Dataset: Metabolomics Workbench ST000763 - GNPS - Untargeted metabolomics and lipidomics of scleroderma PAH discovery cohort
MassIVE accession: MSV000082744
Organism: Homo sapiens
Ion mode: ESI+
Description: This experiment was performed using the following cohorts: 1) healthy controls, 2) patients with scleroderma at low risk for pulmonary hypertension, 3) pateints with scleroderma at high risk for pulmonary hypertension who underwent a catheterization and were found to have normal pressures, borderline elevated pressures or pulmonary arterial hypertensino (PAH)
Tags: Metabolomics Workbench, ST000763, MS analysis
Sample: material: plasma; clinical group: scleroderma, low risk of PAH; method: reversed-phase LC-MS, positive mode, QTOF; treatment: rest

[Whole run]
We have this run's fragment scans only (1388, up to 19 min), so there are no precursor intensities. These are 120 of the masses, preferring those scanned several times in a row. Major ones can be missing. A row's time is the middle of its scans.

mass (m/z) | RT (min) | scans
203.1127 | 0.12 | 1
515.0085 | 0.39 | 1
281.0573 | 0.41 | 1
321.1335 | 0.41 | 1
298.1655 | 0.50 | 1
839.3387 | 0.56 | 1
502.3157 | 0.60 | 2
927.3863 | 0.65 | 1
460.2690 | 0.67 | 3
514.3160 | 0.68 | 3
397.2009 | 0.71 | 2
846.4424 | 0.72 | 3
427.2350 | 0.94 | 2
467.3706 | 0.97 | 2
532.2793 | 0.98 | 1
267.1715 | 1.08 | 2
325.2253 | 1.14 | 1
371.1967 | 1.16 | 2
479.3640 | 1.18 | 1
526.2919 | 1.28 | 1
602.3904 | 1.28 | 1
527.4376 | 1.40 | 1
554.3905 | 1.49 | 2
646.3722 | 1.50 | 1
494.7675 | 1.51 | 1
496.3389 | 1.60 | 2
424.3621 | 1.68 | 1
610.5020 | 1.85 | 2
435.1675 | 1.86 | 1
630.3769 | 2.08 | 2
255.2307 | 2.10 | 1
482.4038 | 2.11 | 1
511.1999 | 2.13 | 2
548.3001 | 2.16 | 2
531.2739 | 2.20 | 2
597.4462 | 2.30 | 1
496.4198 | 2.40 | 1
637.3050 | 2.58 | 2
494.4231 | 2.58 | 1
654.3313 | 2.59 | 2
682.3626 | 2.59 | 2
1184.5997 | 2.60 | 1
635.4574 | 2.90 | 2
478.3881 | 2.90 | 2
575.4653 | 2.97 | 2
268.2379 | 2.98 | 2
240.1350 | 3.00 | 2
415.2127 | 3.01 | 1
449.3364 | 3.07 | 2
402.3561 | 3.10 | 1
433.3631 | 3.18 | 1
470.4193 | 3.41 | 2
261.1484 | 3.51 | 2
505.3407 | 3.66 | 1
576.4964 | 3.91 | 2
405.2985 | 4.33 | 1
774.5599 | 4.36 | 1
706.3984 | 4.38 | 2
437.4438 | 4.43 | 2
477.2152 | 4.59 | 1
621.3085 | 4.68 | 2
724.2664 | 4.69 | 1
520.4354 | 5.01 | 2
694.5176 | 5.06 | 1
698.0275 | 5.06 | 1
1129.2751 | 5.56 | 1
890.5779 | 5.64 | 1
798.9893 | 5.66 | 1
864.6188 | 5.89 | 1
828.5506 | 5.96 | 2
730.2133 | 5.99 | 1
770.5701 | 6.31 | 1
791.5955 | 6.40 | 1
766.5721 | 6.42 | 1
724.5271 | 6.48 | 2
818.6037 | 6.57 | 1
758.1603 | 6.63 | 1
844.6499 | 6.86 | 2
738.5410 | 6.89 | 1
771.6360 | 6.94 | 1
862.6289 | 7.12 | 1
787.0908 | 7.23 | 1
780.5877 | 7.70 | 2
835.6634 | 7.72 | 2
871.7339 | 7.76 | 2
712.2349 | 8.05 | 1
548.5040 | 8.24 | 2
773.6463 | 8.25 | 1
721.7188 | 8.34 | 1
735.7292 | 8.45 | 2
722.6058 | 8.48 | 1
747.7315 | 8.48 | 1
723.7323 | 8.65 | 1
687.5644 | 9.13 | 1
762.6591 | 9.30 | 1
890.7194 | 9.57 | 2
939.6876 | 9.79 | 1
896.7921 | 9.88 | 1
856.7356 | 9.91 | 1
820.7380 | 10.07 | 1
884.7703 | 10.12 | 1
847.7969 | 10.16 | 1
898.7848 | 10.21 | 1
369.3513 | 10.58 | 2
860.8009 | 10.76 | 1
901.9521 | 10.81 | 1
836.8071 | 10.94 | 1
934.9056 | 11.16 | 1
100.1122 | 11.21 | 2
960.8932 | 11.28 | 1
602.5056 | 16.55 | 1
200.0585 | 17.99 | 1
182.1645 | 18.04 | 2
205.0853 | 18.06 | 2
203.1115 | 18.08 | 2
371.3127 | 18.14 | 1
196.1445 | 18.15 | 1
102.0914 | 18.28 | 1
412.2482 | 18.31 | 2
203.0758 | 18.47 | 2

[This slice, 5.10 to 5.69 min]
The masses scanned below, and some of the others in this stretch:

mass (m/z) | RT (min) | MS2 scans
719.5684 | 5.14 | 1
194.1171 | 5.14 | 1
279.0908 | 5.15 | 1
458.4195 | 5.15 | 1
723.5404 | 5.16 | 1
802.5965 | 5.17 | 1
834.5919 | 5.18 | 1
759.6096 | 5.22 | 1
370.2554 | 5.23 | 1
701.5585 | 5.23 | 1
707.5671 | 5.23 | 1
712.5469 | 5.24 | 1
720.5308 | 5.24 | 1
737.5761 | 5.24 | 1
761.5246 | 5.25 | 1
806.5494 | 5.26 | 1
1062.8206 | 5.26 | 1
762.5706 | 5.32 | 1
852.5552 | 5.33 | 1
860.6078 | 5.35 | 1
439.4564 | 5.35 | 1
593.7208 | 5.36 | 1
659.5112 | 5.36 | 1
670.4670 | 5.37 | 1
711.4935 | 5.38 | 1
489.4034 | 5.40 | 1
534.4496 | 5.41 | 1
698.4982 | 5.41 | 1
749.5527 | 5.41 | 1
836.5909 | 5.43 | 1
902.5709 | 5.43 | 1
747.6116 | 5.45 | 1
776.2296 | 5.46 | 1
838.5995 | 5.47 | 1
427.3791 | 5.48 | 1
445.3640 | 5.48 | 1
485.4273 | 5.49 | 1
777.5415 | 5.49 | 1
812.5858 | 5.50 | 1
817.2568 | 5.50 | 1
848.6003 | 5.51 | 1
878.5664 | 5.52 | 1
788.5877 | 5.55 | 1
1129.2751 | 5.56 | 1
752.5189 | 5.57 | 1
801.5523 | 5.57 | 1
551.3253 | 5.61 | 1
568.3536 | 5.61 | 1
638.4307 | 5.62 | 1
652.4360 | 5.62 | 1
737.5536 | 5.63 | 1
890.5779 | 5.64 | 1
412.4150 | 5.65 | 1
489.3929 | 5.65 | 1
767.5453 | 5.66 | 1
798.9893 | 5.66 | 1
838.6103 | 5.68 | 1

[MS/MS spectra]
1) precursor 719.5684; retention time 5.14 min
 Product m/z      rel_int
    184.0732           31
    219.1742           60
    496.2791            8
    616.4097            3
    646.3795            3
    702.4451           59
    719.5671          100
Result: Likely formula C39H79N2O7P ([M+H]+, ion C39H80N2O7P+). This scan alone may not settle the call.
Annotated peaks: 719.5671 = precursor; 219.1742 = C15H23O+; 184.0732 = C5H15NO4P+

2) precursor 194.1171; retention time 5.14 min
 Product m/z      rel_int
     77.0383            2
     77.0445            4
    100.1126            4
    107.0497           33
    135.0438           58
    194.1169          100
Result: The ion is C11H16NO2+.
Annotated peaks: 194.1169 = precursor; 135.0438 = C8H7O2+ (C3H9N lost); 107.0497 = C7H7O+ (C4H9NO lost); 77.0383 = C6H5+

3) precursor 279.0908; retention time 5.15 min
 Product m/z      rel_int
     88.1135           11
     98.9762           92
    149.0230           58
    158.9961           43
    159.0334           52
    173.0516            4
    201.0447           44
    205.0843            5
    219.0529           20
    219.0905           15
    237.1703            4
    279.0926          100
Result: Reads as metal adduct ion.

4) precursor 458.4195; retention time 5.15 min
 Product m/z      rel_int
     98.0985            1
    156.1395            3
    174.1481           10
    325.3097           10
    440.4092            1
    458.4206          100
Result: Likely formula C27H55NO4 ([M+H]+, ion C27H56NO4+). Class: Fatty Acyls.
Annotated peaks: 458.4206 = precursor; 440.4092 = C27H54NO3+ (H2O lost); 325.3097 = C21H41O2+; 174.1481 = C9H20NO2+; 156.1395 = C9H18NO+
Structure candidates for C27H55NO4 [M+H]+, most likely first: CCCCCCCCCCCCCCCCCC(=O)OC(C)CN(CC(C)O)CC(C)O (in silico) (10%); none of these (90%)

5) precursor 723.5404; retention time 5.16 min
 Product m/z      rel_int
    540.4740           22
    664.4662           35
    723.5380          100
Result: A weak lead: SM 34:2;O2, C39H77N2O6P, [M+Na]+.
Annotated peaks: 723.5380 = precursor; 664.4662 = C36H68NNaO6P+ (C3H9N lost); 540.4740 = C34H63NNaO2+

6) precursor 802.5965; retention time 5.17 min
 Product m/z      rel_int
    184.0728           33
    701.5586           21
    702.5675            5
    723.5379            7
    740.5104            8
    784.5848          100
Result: Tentative composition C44H85NO9P+. This scan alone may not settle the call.
Annotated peaks: 784.5848 = C44H83NO8P+ (H2O lost); 702.5675 = C43H76NO6+; 184.0728 = C5H15NO4P+

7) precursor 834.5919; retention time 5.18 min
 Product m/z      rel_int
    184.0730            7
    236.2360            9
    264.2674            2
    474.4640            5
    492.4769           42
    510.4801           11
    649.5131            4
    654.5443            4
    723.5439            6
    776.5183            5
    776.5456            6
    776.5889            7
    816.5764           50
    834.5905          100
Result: The ion is C44H84NO13+. Class: Sphingolipids.
Annotated peaks: 834.5905 = precursor; 776.5889 = C42H82NO11+ (C2H2O2 lost); 776.5183 = C40H74NO13+ (C4H10 lost); 723.5439 = C42H75O9+; 654.5443 = C42H72NO4+; 492.4769 = C32H62NO2+; 264.2674 = C18H34N+; 236.2360 = C16H30N+

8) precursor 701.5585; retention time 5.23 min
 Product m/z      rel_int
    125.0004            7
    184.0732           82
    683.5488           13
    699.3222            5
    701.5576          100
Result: Comes out with scan 5, and the two masses fit one molecule, C39H77N2O6P, as [M+Na]+ there and [M+H]+ here. SM 34:2;O2, C39H77N2O6P, [M+H]+; sphingomyelin by its class-specific fragments.
Annotated peaks: 701.5576 = precursor; 683.5488 = C39H76N2O5P+ (H2O lost); 184.0732 = C5H15NO4P+; 125.0004 = C2H6O4P+

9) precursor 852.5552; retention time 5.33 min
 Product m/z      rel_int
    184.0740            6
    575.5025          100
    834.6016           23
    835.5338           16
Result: Lipid: PI 34:2 (C43H79O13P, [M+NH4]+).
Annotated peaks: 835.5338 = C43H80O13P+ (NH3 lost); 575.5025 = C37H67O4+

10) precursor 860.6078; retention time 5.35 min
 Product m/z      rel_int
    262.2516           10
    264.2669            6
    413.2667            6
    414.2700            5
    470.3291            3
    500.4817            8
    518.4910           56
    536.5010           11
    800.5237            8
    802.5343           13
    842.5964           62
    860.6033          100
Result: A weak lead: Hex2Cer 34:2;O2, C46H85NO13, [M+H]+.
Annotated peaks: 860.6033 = precursor; 842.5964 = C46H84NO12+ (H2O lost); 802.5343 = C42H76NO13+ (C4H10 lost); 800.5237 = C43H76O13+•; 536.5010 = C34H66NO3+; 518.4910 = C34H64NO2+; 500.4817 = C34H62NO+; 470.3291 = C29H44NO4+; 414.2700 = C18H40NO9+; 413.2667 = C26H37O4+; 262.2516 = C18H32N+

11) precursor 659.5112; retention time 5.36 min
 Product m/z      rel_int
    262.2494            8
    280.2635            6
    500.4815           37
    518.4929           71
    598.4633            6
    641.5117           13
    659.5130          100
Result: A weak lead: PE-Cer 34:2;O2, C36H71N2O6P, [M+H]+.
Annotated peaks: 659.5130 = precursor; 598.4633 = C34H65NO5P+ (C2H7NO lost); 518.4929 = C34H64NO2+; 500.4815 = C34H62NO+; 280.2635 = C18H34NO+

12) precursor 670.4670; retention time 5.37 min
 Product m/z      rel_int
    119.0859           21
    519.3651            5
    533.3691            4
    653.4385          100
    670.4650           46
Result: Likely formula C40H60O7 ([M+NH4]+, ion C40H64NO7+).
Annotated peaks: 670.4650 = precursor; 653.4385 = C40H61O7+ (NH3 lost); 519.3651 = C31H51O6+; 119.0859 = C9H11+

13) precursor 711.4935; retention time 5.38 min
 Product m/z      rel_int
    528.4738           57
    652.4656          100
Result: Tentative composition C42H67N2O7+. Another ion of the same compound would help confirm this.

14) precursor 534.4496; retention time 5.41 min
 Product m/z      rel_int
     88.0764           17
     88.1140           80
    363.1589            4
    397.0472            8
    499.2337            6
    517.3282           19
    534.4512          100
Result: Tentative composition C33H60NO4+. This scan alone may not settle the call.

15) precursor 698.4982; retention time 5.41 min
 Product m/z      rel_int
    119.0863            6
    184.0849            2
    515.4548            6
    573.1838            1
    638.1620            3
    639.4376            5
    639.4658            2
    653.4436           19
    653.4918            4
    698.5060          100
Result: Neutral losses: C2H7N to 653.4436. Small ions: 119.0863 C9H11+.

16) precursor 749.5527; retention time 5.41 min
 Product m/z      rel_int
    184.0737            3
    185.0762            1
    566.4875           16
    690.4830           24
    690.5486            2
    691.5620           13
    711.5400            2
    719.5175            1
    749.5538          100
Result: Likely formula C41H79N2O6P ([M+Na]+, ion C41H79N2NaO6P+).
Annotated peaks: 749.5538 = precursor; 690.4830 = C38H70NNaO6P+ (C3H9N lost)

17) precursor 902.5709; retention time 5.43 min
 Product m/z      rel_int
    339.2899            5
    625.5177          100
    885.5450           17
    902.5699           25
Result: Likely formula C47H81O13P ([M+NH4]+, ion C47H85NO13P+). Class: Glycerophospholipids.
Annotated peaks: 902.5699 = precursor; 885.5450 = C47H82O13P+ (NH3 lost); 339.2899 = C21H39O3+

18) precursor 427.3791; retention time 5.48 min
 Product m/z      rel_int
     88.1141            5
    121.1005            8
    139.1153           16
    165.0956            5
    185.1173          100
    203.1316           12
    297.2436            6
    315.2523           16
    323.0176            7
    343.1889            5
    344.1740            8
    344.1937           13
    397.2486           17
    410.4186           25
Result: Likely formula C26H50O4 ([M+H]+, ion C26H51O4+).
Annotated peaks: 315.2523 = C18H35O4+; 297.2436 = C18H33O3+; 185.1173 = C10H17O3+; 121.1005 = C9H13+

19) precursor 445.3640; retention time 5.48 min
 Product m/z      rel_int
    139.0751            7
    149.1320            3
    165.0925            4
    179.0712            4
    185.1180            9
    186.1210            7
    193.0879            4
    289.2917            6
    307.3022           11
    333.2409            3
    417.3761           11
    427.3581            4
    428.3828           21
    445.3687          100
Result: Tentative composition C29H49O3+. This scan alone may not settle the call.

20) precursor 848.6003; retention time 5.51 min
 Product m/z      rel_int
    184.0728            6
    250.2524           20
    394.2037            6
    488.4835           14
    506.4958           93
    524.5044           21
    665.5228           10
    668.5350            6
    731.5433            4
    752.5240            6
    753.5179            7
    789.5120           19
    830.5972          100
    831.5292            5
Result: Likely formula C45H85NO13 ([M+H]+, ion C45H86NO13+). Class: Sphingolipids.
Annotated peaks: 830.5972 = C45H84NO12+ (H2O lost); 753.5179 = C42H73O11+; 731.5433 = C44H75O8+; 668.5350 = C35H74NO10+; 665.5228 = C36H73O10+; 524.5044 = C33H66NO3+; 506.4958 = C33H64NO2+; 488.4835 = C33H62NO+; 394.2037 = C24H28NO4+; 250.2524 = C17H32N+

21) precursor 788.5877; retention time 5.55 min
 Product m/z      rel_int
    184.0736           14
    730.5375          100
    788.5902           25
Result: Tentative composition C42H83N3O8P+.
Annotated peaks: 788.5902 = precursor; 730.5375 = C40H77NO8P+ (C2H6N2 lost); 184.0736 = C5H15NO4P+
Structure candidates for C42H82N3O8P [M+H]+, most likely first: CCCCCCCCCCCCCCCC(=O)OCC(COP(=O)([O-])OCC[N+](C)(C)C)OC(=O)CCCCCCCCCCCCC1(CCCC)N=N1 (14%); CCCCCCCCCCCCCCCCCC(=O)OCC(COP(=O)([O-])OCC[N+](C)(C)C)OC(=O)CCCCCCCCCCC1(CCCC)N=N1 (5%); CCCCCCCCCCCCCCCCCC(=O)OCC(COP(=O)([O-])OCC[N+](C)(C)C)OC(=O)CCCCC1(CCCCCCCCCC)N=N1 (3%); none of these (78%)

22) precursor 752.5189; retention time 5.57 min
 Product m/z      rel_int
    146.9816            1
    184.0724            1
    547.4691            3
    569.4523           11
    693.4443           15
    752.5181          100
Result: Likely formula C40H76NO8P ([M+Na]+, ion C40H76NNaO8P+). Class: Glycerophospholipids.
Annotated peaks: 752.5181 = precursor; 693.4443 = C37H67NaO8P+ (C3H9N lost); 146.9816 = C2H5NaO4P+

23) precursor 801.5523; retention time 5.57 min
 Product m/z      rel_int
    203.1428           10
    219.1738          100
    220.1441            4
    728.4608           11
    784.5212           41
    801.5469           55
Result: [M+NH4]+ of C48H69N3O6; best candidate, uncertain: Irganox 3114, CC(C)(C)c1cc(Cn2c(=O)n(Cc3cc(C(C)(C)C)c(O)c(C(C)(C)C)c3)c(=O)n(Cc3cc(C(C)(C)C)c(O)c(C(C)(C)C)c3)c2=O)cc(C(C)(C)C)c1O. Class: Benzene and substituted derivatives.
Annotated peaks: 801.5469 = precursor; 784.5212 = C48H70N3O6+ (NH3 lost); 728.4608 = C44H62N3O6+ (C4H11N lost); 220.1441 = C12H18N3O+; 219.1738 = C15H23O+; 203.1428 = C14H19O+
Structure candidates for C48H69N3O6 [M+NH4]+, most likely first: Irganox 3114, CC(C)(C)c1cc(Cn2c(=O)n(Cc3cc(C(C)(C)C)c(O)c(C(C)(C)C)c3)c(=O)n(Cc3cc(C(C)(C)C)c(O)c(C(C)(C)C)c3)c2=O)cc(C(C)(C)C)c1O (66%); none of these (34%)

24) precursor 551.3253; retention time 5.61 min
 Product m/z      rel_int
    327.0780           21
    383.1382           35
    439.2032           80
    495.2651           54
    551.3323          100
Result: [M+H]+ of C34H47O4P; best candidate, uncertain: bis(2,4-ditert-butylphenyl) phenyl phosphate, CC(C)(C)c1ccc(OP(=O)(Oc2ccccc2)Oc2ccc(C(C)(C)C)cc2C(C)(C)C)c(C(C)(C)C)c1.
Annotated peaks: 551.3323 = precursor; 495.2651 = C30H40O4P+ (C4H8 lost); 439.2032 = C26H32O4P+; 327.0780 = C18H16O4P+
Structure candidates for C34H47O4P [M+H]+, most likely first: bis(2,4-ditert-butylphenyl) phenyl phosphate, CC(C)(C)c1ccc(OP(=O)(Oc2ccccc2)Oc2ccc(C(C)(C)C)cc2C(C)(C)C)c(C(C)(C)C)c1 (55%); none of these (45%)

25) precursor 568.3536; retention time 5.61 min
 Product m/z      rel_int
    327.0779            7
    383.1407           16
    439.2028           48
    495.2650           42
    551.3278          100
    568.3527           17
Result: Comes out with scan 24, and together they fit one molecule, C34H47O4P, as [M+H]+ there and [M+NH4]+ here. That would make the ion C34H51NO4P+.
Annotated peaks: 568.3527 = precursor; 551.3278 = C34H48O4P+ (NH3 lost); 495.2650 = C30H40O4P+ (C4H11N lost); 439.2028 = C26H32O4P+; 383.1407 = C22H24O4P+; 327.0779 = C18H16O4P+
Structure candidates for C34H47O4P [M+NH4]+, most likely first: bis(2,4-ditert-butylphenyl) phenyl phosphate, CC(C)(C)c1ccc(OP(=O)(Oc2ccccc2)Oc2ccc(C(C)(C)C)cc2C(C)(C)C)c(C(C)(C)C)c1 (22%); CC(C)(C)c1ccc(OP(=O)(Oc2ccc(C(C)(C)C)cc2)Oc2ccc(C(C)(C)C)cc2C(C)(C)C)cc1 (in silico) (12%); none of these (66%)

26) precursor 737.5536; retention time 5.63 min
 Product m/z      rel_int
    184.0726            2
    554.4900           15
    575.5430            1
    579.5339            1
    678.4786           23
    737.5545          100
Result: The ion is C40H79N2NaO6P+.

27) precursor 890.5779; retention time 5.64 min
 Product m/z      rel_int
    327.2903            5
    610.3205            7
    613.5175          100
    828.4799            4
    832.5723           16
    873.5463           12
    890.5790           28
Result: PI 37:4, C46H81O13P, [M+NH4]+; phosphatidylinositol by its class-specific fragments.
Annotated peaks: 890.5790 = precursor; 873.5463 = C46H82O13P+ (NH3 lost); 832.5723 = C44H83NO11P+ (C2H2O2 lost); 613.5175 = C40H69O4+; 327.2903 = C20H39O3+

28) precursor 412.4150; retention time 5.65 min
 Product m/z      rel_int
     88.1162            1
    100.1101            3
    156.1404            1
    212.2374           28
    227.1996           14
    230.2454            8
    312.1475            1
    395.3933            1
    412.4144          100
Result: Likely formula C26H53NO2 ([M+H]+, ion C26H54NO2+). Class: Fatty Acyls. This scan alone may not settle the call.
Annotated peaks: 412.4144 = precursor; 227.1996 = C14H27O2+; 212.2374 = C14H30N+
Structure candidates for C26H53NO2 [M+H]+, most likely first: CCCCCCCCCCCCNCCOC(=O)CCCCCCCCCCC (in silico) (12%); none of these (88%)

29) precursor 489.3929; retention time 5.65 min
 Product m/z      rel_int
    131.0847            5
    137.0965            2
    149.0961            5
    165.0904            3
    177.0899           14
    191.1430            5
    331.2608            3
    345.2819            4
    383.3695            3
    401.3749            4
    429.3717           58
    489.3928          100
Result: The ion is C31H53O4+.
Annotated peaks: 489.3928 = precursor; 429.3717 = C29H49O2+ (C2H4O2 lost); 383.3695 = C28H47+; 191.1430 = C13H19O+; 165.0904 = C10H13O2+; 149.0961 = C10H13O+; 137.0965 = C9H13O+; 131.0847 = C10H11+

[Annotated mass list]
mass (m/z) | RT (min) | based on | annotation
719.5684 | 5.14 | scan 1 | probably C39H79N2O7P [M+H]+
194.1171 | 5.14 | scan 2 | C11H16NO2+
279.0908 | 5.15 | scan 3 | probably a metal adduct ion
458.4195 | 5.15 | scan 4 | probably C27H55NO4 [M+H]+
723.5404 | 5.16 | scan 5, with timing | probably [M+Na]+ of the molecule that gives 701.5585 (SM 34:2;O2)
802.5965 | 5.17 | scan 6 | tentatively C44H85NO9P+
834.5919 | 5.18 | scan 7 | C44H84NO13+
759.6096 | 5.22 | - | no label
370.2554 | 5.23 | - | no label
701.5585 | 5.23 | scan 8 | SM 34:2;O2, C39H77N2O6P [M+H]+
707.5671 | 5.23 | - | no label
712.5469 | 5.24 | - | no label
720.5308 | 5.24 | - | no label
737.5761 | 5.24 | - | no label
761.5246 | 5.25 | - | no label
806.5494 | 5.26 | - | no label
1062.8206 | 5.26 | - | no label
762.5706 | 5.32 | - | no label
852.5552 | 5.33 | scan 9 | PI 34:2, C43H79O13P [M+NH4]+
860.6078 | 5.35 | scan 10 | tentatively Hex2Cer 34:2;O2, C46H85NO13 [M+H]+
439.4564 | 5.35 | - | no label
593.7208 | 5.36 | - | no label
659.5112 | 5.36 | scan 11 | tentatively PE-Cer 34:2;O2, C36H71N2O6P [M+H]+
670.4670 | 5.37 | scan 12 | probably C40H60O7 [M+NH4]+
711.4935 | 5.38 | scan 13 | tentatively C42H67N2O7+
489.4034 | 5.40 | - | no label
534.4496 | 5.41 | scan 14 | tentatively C33H60NO4+
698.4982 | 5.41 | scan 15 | no label
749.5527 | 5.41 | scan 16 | probably C41H79N2O6P [M+Na]+
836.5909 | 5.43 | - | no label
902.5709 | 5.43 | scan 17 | probably C47H81O13P [M+NH4]+
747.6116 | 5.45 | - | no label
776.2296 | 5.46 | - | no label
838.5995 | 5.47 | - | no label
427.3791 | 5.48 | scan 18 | probably C26H50O4 [M+H]+
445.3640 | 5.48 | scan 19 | tentatively C29H49O3+
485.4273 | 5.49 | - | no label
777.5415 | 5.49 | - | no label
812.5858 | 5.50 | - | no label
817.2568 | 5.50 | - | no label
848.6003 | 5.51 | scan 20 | probably C45H85NO13 [M+H]+
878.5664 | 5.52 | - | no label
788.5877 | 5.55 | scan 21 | tentatively C42H83N3O8P+
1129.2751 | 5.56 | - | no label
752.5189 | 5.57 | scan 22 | probably C40H76NO8P [M+Na]+
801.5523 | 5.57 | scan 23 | tentatively Irganox 3114, C48H69N3O6 [M+NH4]+, usually a lab contaminant
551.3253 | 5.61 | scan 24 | tentatively bis(2,4-ditert-butylphenyl) phenyl phosphate, C34H47O4P [M+H]+, usually a lab contaminant
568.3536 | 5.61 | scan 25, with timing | probably [M+NH4]+ of the molecule that gives 551.3253 (tentatively bis(2,4-ditert-butylphenyl) phenyl phosphate), usually a lab contaminant
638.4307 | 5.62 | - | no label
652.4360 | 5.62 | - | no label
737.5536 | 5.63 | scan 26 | probably C40H79N2NaO6P+
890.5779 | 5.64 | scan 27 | PI 37:4, C46H81O13P [M+NH4]+
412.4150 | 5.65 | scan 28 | probably C26H53NO2 [M+H]+
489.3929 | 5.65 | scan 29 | C31H53O4+
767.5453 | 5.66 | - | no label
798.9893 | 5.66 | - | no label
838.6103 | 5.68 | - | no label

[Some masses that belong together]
- At 5.23 min, 2 masses probably come from one molecule, SM 34:2;O2 (C39H77N2O6P): 701.5585 [M+H]+ and 723.5404 [M+Na]+.
- At 5.61 min, 2 masses probably come from one molecule, tentatively bis(2,4-ditert-butylphenyl) phenyl phosphate (C34H47O4P), usually a lab contaminant: 551.3253 [M+H]+ and 568.3536 [M+NH4]+.